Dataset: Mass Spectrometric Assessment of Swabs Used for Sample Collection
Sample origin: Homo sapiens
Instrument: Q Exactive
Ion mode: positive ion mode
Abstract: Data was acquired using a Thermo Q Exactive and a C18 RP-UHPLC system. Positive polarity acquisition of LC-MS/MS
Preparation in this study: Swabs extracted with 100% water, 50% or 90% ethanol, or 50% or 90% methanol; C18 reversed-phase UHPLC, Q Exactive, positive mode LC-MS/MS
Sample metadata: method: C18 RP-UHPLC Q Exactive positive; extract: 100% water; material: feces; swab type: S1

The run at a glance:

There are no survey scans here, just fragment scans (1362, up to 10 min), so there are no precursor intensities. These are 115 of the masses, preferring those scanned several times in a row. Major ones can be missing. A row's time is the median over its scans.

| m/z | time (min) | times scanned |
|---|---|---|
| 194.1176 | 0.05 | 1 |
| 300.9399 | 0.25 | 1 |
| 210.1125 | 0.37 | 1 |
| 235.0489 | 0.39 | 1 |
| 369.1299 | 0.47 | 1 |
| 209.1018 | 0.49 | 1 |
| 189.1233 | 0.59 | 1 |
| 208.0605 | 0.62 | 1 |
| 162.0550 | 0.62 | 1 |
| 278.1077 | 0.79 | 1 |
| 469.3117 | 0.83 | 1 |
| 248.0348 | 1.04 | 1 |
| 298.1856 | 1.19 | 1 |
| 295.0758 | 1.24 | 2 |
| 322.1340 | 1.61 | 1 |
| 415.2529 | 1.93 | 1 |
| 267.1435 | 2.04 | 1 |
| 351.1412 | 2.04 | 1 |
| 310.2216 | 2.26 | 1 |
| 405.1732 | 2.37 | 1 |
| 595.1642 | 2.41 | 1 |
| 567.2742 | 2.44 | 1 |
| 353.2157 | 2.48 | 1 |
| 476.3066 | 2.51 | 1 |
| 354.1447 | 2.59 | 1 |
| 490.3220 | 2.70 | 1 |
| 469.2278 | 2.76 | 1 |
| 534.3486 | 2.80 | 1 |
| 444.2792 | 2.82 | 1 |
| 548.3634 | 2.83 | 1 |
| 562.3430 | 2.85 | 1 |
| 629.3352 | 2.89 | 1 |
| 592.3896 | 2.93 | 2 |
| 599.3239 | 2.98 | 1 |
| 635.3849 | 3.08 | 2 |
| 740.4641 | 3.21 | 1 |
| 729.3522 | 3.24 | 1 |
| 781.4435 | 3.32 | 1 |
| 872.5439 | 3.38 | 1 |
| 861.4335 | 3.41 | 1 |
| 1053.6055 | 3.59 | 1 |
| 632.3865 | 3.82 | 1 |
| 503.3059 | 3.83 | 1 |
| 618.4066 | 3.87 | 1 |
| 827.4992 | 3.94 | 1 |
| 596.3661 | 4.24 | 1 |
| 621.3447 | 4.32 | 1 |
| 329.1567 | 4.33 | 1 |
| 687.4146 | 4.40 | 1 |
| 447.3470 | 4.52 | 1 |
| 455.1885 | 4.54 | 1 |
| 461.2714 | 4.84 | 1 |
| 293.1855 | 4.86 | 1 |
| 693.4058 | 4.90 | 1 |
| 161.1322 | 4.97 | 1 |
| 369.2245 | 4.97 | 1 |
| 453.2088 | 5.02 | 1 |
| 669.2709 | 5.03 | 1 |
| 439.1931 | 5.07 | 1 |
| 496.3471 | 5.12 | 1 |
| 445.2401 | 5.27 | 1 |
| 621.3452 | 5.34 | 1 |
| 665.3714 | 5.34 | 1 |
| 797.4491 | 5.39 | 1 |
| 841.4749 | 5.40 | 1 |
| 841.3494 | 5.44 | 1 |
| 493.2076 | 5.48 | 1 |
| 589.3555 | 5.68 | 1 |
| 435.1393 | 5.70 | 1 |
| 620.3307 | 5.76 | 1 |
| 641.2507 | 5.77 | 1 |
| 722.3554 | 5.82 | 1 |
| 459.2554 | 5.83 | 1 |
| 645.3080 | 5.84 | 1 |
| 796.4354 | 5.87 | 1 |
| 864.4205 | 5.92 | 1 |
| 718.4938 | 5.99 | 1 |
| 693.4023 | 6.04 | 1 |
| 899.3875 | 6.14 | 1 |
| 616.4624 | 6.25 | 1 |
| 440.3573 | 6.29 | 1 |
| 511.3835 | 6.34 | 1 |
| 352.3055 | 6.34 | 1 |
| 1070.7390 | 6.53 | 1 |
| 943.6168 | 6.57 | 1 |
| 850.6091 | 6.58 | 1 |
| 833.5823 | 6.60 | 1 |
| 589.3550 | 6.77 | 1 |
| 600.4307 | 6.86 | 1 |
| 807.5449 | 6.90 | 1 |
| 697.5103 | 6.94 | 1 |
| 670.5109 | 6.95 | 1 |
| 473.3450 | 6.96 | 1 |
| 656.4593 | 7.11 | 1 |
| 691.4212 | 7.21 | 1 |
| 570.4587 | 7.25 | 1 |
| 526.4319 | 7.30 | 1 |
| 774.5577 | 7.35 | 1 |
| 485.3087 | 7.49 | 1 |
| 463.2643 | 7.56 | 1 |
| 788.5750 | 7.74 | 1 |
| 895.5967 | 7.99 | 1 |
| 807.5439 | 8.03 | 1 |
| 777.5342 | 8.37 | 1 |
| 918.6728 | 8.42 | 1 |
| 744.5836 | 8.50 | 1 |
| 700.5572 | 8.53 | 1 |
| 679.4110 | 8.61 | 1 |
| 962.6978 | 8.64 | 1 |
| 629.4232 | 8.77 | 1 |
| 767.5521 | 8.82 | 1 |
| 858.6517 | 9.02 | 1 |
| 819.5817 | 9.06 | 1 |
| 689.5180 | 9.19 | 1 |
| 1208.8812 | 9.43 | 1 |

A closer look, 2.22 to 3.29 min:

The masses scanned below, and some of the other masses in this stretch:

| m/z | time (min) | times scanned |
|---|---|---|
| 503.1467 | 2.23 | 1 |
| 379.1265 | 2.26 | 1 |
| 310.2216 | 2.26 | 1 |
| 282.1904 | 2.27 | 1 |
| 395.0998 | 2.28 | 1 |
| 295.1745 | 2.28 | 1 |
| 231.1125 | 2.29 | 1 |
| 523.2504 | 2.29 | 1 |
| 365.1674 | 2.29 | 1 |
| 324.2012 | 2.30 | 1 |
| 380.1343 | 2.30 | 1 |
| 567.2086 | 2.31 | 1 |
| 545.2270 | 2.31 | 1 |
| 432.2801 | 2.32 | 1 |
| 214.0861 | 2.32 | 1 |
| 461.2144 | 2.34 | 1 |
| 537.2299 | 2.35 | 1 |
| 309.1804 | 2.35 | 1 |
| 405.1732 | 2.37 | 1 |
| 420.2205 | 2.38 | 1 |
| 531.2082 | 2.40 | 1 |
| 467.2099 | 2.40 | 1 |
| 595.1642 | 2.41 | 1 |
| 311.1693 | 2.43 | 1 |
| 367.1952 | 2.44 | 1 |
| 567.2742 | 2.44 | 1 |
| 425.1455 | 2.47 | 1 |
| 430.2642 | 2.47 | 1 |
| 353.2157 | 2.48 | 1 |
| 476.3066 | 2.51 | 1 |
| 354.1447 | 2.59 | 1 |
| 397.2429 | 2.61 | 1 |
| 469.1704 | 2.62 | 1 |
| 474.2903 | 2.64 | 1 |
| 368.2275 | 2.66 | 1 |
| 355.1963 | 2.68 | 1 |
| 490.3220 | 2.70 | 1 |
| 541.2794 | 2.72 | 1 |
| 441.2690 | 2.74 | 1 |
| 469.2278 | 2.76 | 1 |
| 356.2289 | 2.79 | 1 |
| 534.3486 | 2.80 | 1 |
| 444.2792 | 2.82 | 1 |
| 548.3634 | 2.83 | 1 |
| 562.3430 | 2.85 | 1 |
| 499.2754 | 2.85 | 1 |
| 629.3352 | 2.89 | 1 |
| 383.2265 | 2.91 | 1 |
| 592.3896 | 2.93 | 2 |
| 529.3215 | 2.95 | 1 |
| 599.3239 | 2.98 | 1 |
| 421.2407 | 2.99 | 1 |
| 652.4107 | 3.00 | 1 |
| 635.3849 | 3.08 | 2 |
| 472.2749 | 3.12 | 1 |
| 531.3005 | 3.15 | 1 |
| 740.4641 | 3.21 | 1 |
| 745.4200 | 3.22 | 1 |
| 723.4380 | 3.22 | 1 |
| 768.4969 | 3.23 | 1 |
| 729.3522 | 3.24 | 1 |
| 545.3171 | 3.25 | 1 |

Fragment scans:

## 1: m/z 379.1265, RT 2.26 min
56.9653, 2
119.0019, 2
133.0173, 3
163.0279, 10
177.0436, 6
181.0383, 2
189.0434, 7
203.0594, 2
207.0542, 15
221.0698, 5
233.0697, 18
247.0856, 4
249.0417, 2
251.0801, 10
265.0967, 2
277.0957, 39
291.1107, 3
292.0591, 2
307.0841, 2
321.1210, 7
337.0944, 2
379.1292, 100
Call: Likely metal adduct ion. (p = 0.53)

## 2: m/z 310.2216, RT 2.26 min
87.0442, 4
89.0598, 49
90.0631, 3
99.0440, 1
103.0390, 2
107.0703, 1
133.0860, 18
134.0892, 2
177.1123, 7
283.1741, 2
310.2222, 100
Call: Formula candidates: C14H32NO6+, score 0.69. If C14H32NO6+: assigned ions: 103.0390 C4H7O3+, 89.0598 C4H9O2+, 87.0442 C4H7O2+.

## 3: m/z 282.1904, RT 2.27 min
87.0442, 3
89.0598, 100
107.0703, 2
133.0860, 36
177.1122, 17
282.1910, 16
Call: Likely 18-Crown-6, C1COCCOCCOCCOCCOCCO1 (C12H24O6, [M+NH4]+). (p = 0.79).
Chance of each structure for C12H24O6 [M+NH4]+: 18-Crown-6, C1COCCOCCOCCOCCOCCO1 0.79; not listed 0.21
Peak formulas, by exact mass: 89.0598 C4H9O2+ loss of C8H19NO4; 282.1910 C12H28NO6+ (precursor)

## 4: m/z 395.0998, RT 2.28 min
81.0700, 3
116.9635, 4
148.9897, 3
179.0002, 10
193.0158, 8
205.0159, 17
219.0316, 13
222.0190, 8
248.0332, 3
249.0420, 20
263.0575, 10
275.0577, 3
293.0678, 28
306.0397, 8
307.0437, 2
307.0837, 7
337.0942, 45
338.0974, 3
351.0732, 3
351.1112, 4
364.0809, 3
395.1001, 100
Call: Neutral losses: C5H8O4 to 263.0575, C6H10O4 to 249.0420. Low-mass fragments fit 81.0700 C6H9+. Formula candidates: C18H20ClN2O6+, score 0.26.

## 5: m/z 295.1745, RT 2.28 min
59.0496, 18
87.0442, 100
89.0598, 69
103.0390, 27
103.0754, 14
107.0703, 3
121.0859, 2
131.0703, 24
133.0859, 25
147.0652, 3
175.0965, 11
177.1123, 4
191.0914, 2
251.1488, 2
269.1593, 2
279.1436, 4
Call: C13H27O7+; most likely C13H26O7 as [M+H]+. No structure assigned. (p = 0.73).
Chance of each structure for C13H26O7 [M+H]+: COCCOCCOCCOCCOCCC(=O)OC 0.18; not listed 0.82
Peak formulas, by exact mass: 59.0496 C3H7O+; 87.0442 C4H7O2+; 89.0598 C4H9O2+; 103.0390 C4H7O3+ loss of C9H20O4; 103.0754 C5H11O2+ loss of C8H16O5; 131.0703 C6H11O3+ loss of C7H16O4; 175.0965 C8H15O4+ loss of C5H12O3; 279.1436 C12H23O7+ loss of CH4

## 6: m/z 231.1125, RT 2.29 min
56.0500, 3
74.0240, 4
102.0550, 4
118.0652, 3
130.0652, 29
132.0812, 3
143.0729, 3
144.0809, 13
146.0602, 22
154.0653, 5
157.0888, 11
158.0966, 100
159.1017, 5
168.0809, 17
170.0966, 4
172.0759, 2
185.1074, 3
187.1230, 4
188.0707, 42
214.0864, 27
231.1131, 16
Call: Putatively Tetrahydroharman-3-carboxylic acid (C13H14N2O2, [M+H]+): CC1NC(C(=O)O)Cc2c1[nH]c1ccccc21.
Peak formulas, by exact mass: 56.0500 C3H6N+ loss of C10H9NO2; 74.0240 C2H4NO2+ loss of C11H11N; 102.0550 C4H8NO2+ loss of C9H7N; 118.0652 C8H8N+ loss of C5H7NO2; 130.0652 C9H8N+ indolylmethyl (quinolinium); 132.0812 C9H10N+ loss of C4H5NO2; 144.0809 C10H10N+ loss of C3H5NO2; 146.0602 C9H8NO+ loss of C4H7NO; 154.0653 C11H8N+ loss of C2H7NO2; 157.0888 C11H11N+•; 158.0966 C11H12N+ loss of C2H3NO2; 168.0809 C12H10N+ loss of CH5NO2; 170.0966 C12H12N+ loss of CH3NO2; 172.0759 C11H10NO+ loss of C2H5NO; 185.1074 C12H13N2+ loss of CH2O2; 187.1230 C12H15N2+ loss of CO2; 188.0707 C11H10NO2+ loss of C2H5N; 214.0864 C13H12NO2+ loss of NH3; 231.1131 C13H15N2O2+ (precursor)

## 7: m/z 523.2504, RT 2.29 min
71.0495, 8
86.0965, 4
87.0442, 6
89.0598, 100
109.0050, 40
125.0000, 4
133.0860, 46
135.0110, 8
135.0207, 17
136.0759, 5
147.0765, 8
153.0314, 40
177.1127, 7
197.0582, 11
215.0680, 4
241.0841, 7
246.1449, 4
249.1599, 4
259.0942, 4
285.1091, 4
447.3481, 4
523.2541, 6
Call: C20H44O13P+; most likely C20H43O13P as [M+H]+. No structure assigned. (p = 0.71).
Chance of each structure for C20H43O13P [M+H]+: O=P(O)(O)CCOCCOCCOCCOCCOCCOCCOCCOCCOCCO (in silico) 0.22; not listed 0.78
Peak formulas, by exact mass: 71.0495 C4H7O+; 87.0442 C4H7O2+; 89.0598 C4H9O2+; 109.0050 C2H6O3P+; 135.0207 C4H8O3P+; 153.0314 C4H10O4P+; 197.0582 C6H14O5P+; 241.0841 C8H18O6P+; 523.2541 C20H44O13P+ (precursor)

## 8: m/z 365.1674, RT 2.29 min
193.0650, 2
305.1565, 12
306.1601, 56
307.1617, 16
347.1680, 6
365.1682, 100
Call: Tentative composition C16H26N2NaO6+. Another ion of the same compound would help confirm this.

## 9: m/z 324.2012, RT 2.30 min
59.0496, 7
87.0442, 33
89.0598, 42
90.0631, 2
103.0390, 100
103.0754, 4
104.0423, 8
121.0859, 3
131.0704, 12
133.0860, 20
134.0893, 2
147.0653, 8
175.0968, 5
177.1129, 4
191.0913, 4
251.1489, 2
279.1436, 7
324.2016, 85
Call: Formula candidates: C14H30NO7+, score 0.78. If C14H30NO7+: fragments: 279.1436 C12H23O7+, 191.0913 C8H15O5+, 175.0968 C8H15O4+, 147.0653 C6H11O4+, 131.0704 C6H11O3+, 103.0390 C4H7O3+, 89.0598 C4H9O2+, 87.0442 C4H7O2+, 59.0496 C3H7O+.

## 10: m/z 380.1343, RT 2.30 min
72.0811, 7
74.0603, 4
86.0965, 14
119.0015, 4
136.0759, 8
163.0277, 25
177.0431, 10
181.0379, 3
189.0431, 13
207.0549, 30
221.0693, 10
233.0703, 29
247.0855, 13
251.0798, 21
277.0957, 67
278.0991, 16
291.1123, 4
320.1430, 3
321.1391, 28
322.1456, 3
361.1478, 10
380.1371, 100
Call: The ion is C18H22NO8+. This scan alone may not settle the call. (p = 0.95).
Peak formulas, by exact mass: 177.0431 C9H7NO3+•; 189.0431 C10H7NO3+•; 221.0693 C11H11NO4+•; 251.0798 C12H13NO5+•; 277.0957 C14H15NO5+•; 380.1371 C18H22NO8+ (precursor)

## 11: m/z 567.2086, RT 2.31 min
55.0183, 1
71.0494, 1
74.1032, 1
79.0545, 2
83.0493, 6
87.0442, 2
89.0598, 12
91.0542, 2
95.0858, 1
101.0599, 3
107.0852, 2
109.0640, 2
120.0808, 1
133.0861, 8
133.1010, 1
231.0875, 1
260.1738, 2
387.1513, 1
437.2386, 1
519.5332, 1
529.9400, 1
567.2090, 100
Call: Low-mass fragments fit 120.0808 C8H10N+, 107.0852 C8H11+, 101.0599 C5H9O2+, 95.0858 C7H11+, 91.0542 C7H7+, 89.0598 C4H9O2+, 87.0442 C4H7O2+, 83.0493 C5H7O+, 79.0545 C6H7+, 71.0494 C4H7O+, 55.0183 C3H3O+. Possible markers: 91.0542 (benzyl or tropylium), 89.0598 (polyethylene glycol unit).

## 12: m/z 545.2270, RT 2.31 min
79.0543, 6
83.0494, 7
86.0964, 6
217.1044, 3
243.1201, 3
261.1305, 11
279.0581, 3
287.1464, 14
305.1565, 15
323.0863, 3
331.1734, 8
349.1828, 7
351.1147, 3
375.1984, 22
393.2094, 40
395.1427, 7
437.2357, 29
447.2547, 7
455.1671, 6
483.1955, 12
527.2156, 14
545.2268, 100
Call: Formula C32H33FN2O3S ([M+H]+), rings plus double bonds: 17. No structure assigned.
Peak formulas, by exact mass: 79.0543 C6H7+; 83.0494 C5H7O+; 86.0964 C5H12N+; 217.1044 C14H17S+; 243.1201 C16H19S+; 261.1305 C16H21OS+; 279.0581 C16H11N2OS+; 287.1464 C18H23OS+; 305.1565 C18H25O2S+; 349.1828 C20H29O3S+ loss of C12H5FN2; 395.1427 C22H23N2O3S+ loss of C10H11F; 447.2547 C32H33NO+•; 455.1671 C29H27O3S+ loss of C3H7FN2; 527.2156 C32H32FN2O2S+ loss of H2O; 545.2268 C32H34FN2O3S+ (precursor)

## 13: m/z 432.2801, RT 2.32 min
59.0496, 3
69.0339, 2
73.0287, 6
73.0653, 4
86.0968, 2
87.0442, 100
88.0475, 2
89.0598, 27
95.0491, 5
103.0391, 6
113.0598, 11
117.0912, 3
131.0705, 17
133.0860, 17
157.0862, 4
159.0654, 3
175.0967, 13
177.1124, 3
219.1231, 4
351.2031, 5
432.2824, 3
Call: Likely Nonaethylene glycol, OCCOCCOCCOCCOCCOCCOCCOCCOCCO (C18H38O10, [M+NH4]+). (p = 0.78). Likely class: Organooxygen compounds.
Chance of each structure for C18H38O10 [M+NH4]+: Nonaethylene glycol, OCCOCCOCCOCCOCCOCCOCCOCCOCCO 0.78; not listed 0.22
Peak formulas, by exact mass: 73.0287 C3H5O2+; 87.0442 C4H7O2+; 89.0598 C4H9O2+ from *CCOCCO; 95.0491 C6H7O+; 103.0391 C4H7O3+; 113.0598 C6H9O2+; 131.0705 C6H11O3+; 175.0967 C8H15O4+; 351.2031 C16H31O8+; 432.2824 C18H42NO10+ (precursor)

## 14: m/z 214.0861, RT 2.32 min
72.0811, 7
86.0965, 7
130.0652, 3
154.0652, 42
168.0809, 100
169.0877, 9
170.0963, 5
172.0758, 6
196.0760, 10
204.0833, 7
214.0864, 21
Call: Elutes with scan 6, and together they fit one molecule, C13H14N2O2, as [M+H]+ there and [M+H-NH3]+ here. The ion is then C13H12NO2+.
Peak formulas, by exact mass: 154.0652 C11H8N+ loss of C2H4O2; 168.0809 C12H10N+ loss of CH2O2; 170.0963 C12H12N+ loss of CO2; 172.0758 C11H10NO+ loss of C2H2O; 196.0760 C13H10NO+ loss of H2O; 214.0864 C13H12NO2+ (precursor)

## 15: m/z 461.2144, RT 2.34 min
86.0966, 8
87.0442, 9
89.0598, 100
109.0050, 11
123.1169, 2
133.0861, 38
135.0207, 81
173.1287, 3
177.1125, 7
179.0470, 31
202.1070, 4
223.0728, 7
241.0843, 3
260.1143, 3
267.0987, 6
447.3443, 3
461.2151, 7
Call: Tentative composition C18H38O11P+. Another ion of the same compound would help confirm this. (p = 0.79).
Peak formulas, by exact mass: 87.0442 C4H7O2+; 89.0598 C4H9O2+; 109.0050 C2H6O3P+; 135.0207 C4H8O3P+; 179.0470 C6H12O4P+; 223.0728 C8H16O5P+; 267.0987 C10H20O6P+ loss of C8H18O5; 461.2151 C18H38O11P+ (precursor)

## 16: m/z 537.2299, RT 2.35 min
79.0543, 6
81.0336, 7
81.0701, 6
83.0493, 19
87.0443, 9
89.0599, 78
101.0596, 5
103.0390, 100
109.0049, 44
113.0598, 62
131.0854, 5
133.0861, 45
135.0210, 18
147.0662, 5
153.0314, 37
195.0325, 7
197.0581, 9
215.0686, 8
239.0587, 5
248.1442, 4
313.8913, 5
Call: Low-mass fragments fit 131.0854 C10H11+, 113.0598 C6H9O2+, 103.0390 C4H7O3+, 101.0596 C5H9O2+, 89.0599 C4H9O2+, 87.0443 C4H7O2+, 83.0493 C5H7O+, 81.0701 C6H9+, 81.0336 C5H5O+, 79.0543 C6H7+. Possible markers: 89.0599 (polyethylene glycol unit). Formula candidates: C25H38NaO11+, score 0.29.

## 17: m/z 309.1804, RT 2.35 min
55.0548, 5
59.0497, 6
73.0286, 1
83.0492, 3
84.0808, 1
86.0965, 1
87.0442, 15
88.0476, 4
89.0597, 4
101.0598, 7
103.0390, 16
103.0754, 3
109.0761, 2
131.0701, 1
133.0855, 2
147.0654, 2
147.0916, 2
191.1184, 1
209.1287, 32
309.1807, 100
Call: C16H25N2O4+; most likely C16H24N2O4 as [M+H]+. No structure assigned. This scan alone may not settle the call. (p = 0.74).
Peak formulas, by exact mass: 55.0548 C4H7+; 59.0497 C3H7O+; 83.0492 C5H7O+; 87.0442 C4H7O2+; 101.0598 C5H9O2+; 103.0390 C4H7O3+; 103.0754 C5H11O2+; 109.0761 C6H9N2+; 147.0654 C6H11O4+ loss of C10H14N2; 147.0916 C9H11N2+ loss of C7H14O4; 191.1184 C11H15N2O+ loss of C5H10O3; 209.1287 C11H17N2O2+ loss of C5H8O2; 309.1807 C16H25N2O4+ (precursor)

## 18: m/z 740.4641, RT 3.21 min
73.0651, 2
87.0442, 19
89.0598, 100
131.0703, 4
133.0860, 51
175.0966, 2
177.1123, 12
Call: Likely HO-PEG16-OH, OCCOCCOCCOCCOCCOCCOCCOCCOCCOCCOCCOCCOCCOCCOCCOCCO (C32H66O17, [M+NH4]+). (p = 0.84).
Chance of each structure for C32H66O17 [M+NH4]+: HO-PEG16-OH, OCCOCCOCCOCCOCCOCCOCCOCCOCCOCCOCCOCCOCCOCCOCCOCCO 0.84; not listed 0.16
Peak formulas, by exact mass: 87.0442 C4H7O2+; 89.0598 C4H9O2+ from *CCOCCO; 131.0703 C6H11O3+

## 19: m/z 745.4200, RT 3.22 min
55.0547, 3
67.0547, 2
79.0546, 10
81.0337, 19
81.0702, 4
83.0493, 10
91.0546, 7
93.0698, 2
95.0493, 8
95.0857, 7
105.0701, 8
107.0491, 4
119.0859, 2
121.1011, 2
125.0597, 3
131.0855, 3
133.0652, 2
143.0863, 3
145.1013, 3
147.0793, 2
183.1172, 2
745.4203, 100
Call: Appears at about the same time as scan 18, and together they fit one molecule, C32H66O17, as [M+NH4]+ there and [M+Na]+ here. Likely HO-PEG16-OH, OCCOCCOCCOCCOCCOCCOCCOCCOCCOCCOCCOCCOCCOCCOCCOCCO (C32H66O17, [M+Na]+). Another ion of the same compound would help confirm this. (p = 0.78).
Peak formulas, by exact mass: 55.0547 C4H7+; 67.0547 C5H7+; 79.0546 C6H7+; 81.0337 C5H5O+; 81.0702 C6H9+; 83.0493 C5H7O+; 91.0546 C7H7+; 93.0698 C7H9+; 95.0493 C6H7O+; 95.0857 C7H11+; 105.0701 C8H9+; 107.0491 C7H7O+; 119.0859 C9H11+; 121.1011 C9H13+; 125.0597 C7H9O2+; 131.0855 C10H11+; 133.0652 C9H9O+; 143.0863 C11H11+; 145.1013 C11H13+; 183.1172 C14H15+; 745.4203 C32H66NaO17+ (precursor)

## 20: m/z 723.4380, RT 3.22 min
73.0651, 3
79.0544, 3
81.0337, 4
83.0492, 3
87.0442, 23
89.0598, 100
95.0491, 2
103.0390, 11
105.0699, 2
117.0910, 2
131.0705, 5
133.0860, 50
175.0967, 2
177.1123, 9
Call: Comes out with scan 18, and the two masses fit one molecule, C32H66O17, as [M+NH4]+ there and [M+H]+ here. That would make the ion C32H67O17+.
Peak formulas, by exact mass: 81.0337 C5H5O+; 87.0442 C4H7O2+; 89.0598 C4H9O2+; 103.0390 C4H7O3+; 131.0705 C6H11O3+

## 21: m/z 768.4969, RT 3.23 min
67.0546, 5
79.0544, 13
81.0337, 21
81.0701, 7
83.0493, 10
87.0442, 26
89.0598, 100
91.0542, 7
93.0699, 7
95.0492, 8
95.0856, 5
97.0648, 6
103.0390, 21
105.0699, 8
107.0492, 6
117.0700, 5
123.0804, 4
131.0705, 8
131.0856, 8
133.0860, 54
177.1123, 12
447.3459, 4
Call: C34H74NO17+; most likely C34H70O17 as [M+NH4]+. No structure assigned. This scan alone may not settle the call. (p = 0.75).
Chance of each structure for C34H70O17 [M+NH4]+: CCOCCOCCOCCOCCOCCOCCOCCOCCOCCOCCOCCOCCOCCOCCOCCOCCO (in silico) 0.10; not listed 0.90
Peak formulas, by exact mass: 67.0546 C5H7+; 79.0544 C6H7+; 81.0337 C5H5O+; 81.0701 C6H9+; 83.0493 C5H7O+; 87.0442 C4H7O2+; 89.0598 C4H9O2+; 91.0542 C7H7+; 93.0699 C7H9+; 95.0492 C6H7O+; 95.0856 C7H11+; 97.0648 C6H9O+; 103.0390 C4H7O3+; 105.0699 C8H9+; 107.0492 C7H7O+; 117.0700 C9H9+; 123.0804 C8H11O+; 131.0705 C6H11O3+; 131.0856 C10H11+

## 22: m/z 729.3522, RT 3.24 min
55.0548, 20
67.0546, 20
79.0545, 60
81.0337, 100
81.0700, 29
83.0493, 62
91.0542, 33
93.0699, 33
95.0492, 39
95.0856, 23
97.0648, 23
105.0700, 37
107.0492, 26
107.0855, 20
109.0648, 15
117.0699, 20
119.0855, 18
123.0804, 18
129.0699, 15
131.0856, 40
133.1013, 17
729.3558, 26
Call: Formula candidates: C32H57O18+, score 0.83. Top candidate: [M+H]+ of C32H56O18. If C32H57O18+: assigned ions: 131.0856 C10H11+, 129.0699 C10H9+, 123.0804 C8H11O+, 119.0855 C9H11+, 117.0699 C9H9+, 109.0648 C7H9O+, 107.0855 C8H11+, 107.0492 C7H7O+, 105.0700 C8H9+, 97.0648 C6H9O+, 95.0856 C7H11+, 95.0492 C6H7O+, 93.0699 C7H9+, 91.0542 C7H7+, 83.0493 C5H7O+, 81.0700 C6H9+, 81.0337 C5H5O+, 79.0545 C6H7+, 67.0546 C5H7+, 55.0548 C4H7+.

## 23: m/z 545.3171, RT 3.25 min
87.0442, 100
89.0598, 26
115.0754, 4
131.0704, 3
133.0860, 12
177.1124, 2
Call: Tentative composition C24H49O13+. (p = 0.83).
Peak formulas, by exact mass: 87.0442 C4H7O2+; 89.0598 C4H9O2+

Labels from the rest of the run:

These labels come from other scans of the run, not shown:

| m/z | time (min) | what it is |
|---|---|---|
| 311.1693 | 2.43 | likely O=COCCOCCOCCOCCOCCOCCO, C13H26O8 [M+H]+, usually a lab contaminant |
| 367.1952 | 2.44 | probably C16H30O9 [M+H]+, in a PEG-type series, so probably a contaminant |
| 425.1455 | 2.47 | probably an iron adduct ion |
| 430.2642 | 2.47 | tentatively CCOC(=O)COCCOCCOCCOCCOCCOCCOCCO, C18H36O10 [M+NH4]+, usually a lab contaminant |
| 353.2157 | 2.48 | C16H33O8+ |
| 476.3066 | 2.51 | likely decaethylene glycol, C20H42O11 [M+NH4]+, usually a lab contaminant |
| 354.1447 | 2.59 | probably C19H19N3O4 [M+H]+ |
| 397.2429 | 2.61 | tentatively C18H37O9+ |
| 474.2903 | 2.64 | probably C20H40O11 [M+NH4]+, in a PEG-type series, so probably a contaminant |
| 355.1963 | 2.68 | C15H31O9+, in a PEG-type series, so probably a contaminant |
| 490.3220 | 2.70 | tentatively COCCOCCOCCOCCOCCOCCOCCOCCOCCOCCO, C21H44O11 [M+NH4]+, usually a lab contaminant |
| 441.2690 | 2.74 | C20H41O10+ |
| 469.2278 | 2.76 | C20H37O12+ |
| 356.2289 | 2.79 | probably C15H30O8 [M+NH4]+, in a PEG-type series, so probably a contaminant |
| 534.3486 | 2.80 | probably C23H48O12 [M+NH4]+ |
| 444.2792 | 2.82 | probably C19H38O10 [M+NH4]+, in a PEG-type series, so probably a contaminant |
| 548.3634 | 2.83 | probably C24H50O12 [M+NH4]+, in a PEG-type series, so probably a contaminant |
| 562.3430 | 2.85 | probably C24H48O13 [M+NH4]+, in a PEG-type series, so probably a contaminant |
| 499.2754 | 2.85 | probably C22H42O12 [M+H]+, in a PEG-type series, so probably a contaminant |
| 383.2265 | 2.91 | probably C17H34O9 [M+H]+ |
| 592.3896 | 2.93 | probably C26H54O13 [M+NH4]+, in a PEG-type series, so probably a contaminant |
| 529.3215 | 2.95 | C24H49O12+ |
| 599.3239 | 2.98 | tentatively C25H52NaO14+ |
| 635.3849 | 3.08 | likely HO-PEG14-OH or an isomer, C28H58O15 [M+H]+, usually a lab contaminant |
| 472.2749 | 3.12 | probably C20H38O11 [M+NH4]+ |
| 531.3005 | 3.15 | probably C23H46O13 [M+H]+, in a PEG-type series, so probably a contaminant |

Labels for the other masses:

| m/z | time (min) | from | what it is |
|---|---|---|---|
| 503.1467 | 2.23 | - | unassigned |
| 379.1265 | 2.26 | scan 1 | probably a metal adduct ion |
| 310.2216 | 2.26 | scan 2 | unassigned |
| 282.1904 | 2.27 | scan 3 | likely 18-Crown-6, C12H24O6 [M+NH4]+, usually a lab contaminant |
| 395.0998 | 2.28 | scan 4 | unassigned |
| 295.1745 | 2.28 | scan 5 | probably C13H26O7 [M+H]+ |
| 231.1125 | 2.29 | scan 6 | putatively Tetrahydroharman-3-carboxylic acid, C13H14N2O2 [M+H]+ |
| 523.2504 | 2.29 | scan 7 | probably C20H43O13P [M+H]+ |
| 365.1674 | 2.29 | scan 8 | tentatively C16H26N2NaO6+ |
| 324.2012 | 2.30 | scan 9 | unassigned |
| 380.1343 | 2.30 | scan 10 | probably C18H22NO8+ |
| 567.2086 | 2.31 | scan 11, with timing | probably [M+Na]+ of the molecule that gives 545.2270 (C32H33FN2O3S) |
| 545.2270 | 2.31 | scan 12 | probably C32H33FN2O3S [M+H]+ |
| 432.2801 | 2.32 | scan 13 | likely Nonaethylene glycol, C18H38O10 [M+NH4]+, usually a lab contaminant |
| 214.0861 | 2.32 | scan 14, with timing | probably [M+H-NH3]+ of the molecule that gives 231.1125 (putatively Tetrahydroharman-3-carboxylic acid) |
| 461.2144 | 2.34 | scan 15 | tentatively C18H38O11P+, in a PEG-type series, so probably a contaminant |
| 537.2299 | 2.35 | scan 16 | unassigned |
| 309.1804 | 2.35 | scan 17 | probably C16H24N2O4 [M+H]+ |
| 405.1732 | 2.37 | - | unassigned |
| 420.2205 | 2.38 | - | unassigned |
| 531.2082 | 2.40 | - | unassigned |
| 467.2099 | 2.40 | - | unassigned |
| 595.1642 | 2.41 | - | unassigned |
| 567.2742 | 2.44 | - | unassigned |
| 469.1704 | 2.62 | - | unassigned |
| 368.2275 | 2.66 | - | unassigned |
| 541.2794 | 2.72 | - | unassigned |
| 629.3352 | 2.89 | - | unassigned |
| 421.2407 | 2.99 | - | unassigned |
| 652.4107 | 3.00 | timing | probably [M+NH4]+ of the molecule that gives 635.3849 (likely HO-PEG14-OH or an isomer), usually a lab contaminant |
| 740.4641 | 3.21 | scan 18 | likely HO-PEG16-OH, C32H66O17 [M+NH4]+, usually a lab contaminant |
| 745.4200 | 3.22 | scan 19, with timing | probably [M+Na]+ of the molecule that gives 740.4641 (likely HO-PEG16-OH), usually a lab contaminant |
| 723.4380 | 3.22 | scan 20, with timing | probably [M+H]+ of the molecule that gives 740.4641 (likely HO-PEG16-OH), usually a lab contaminant |
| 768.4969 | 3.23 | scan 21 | probably C34H70O17 [M+NH4]+, in a PEG-type series, so probably a contaminant |
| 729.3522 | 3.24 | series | likely an ethoxylated polymer, one of a series 44.026 Da apart in neutral mass |
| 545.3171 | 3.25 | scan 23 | tentatively C24H49O13+ |

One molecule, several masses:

- At 2.29 min, 2 masses probably come from one molecule, putatively Tetrahydroharman-3-carboxylic acid (C13H14N2O2): 231.1125 [M+H]+ and 214.0861 [M+H-NH3]+.
- At 2.31 min, 2 masses probably come from one molecule, C32H33FN2O3S: 545.2270 [M+H]+ and 567.2086 [M+Na]+.
- At 3.08 min, 2 masses probably come from one molecule, likely HO-PEG14-OH or an isomer (C28H58O15), usually a lab contaminant: 635.3849 [M+H]+ and 652.4107 [M+NH4]+.
- At 3.21 min, 3 masses probably come from one molecule, likely HO-PEG16-OH (C32H66O17), usually a lab contaminant: 740.4641 [M+NH4]+, 723.4380 [M+H]+ and 745.4200 [M+Na]+.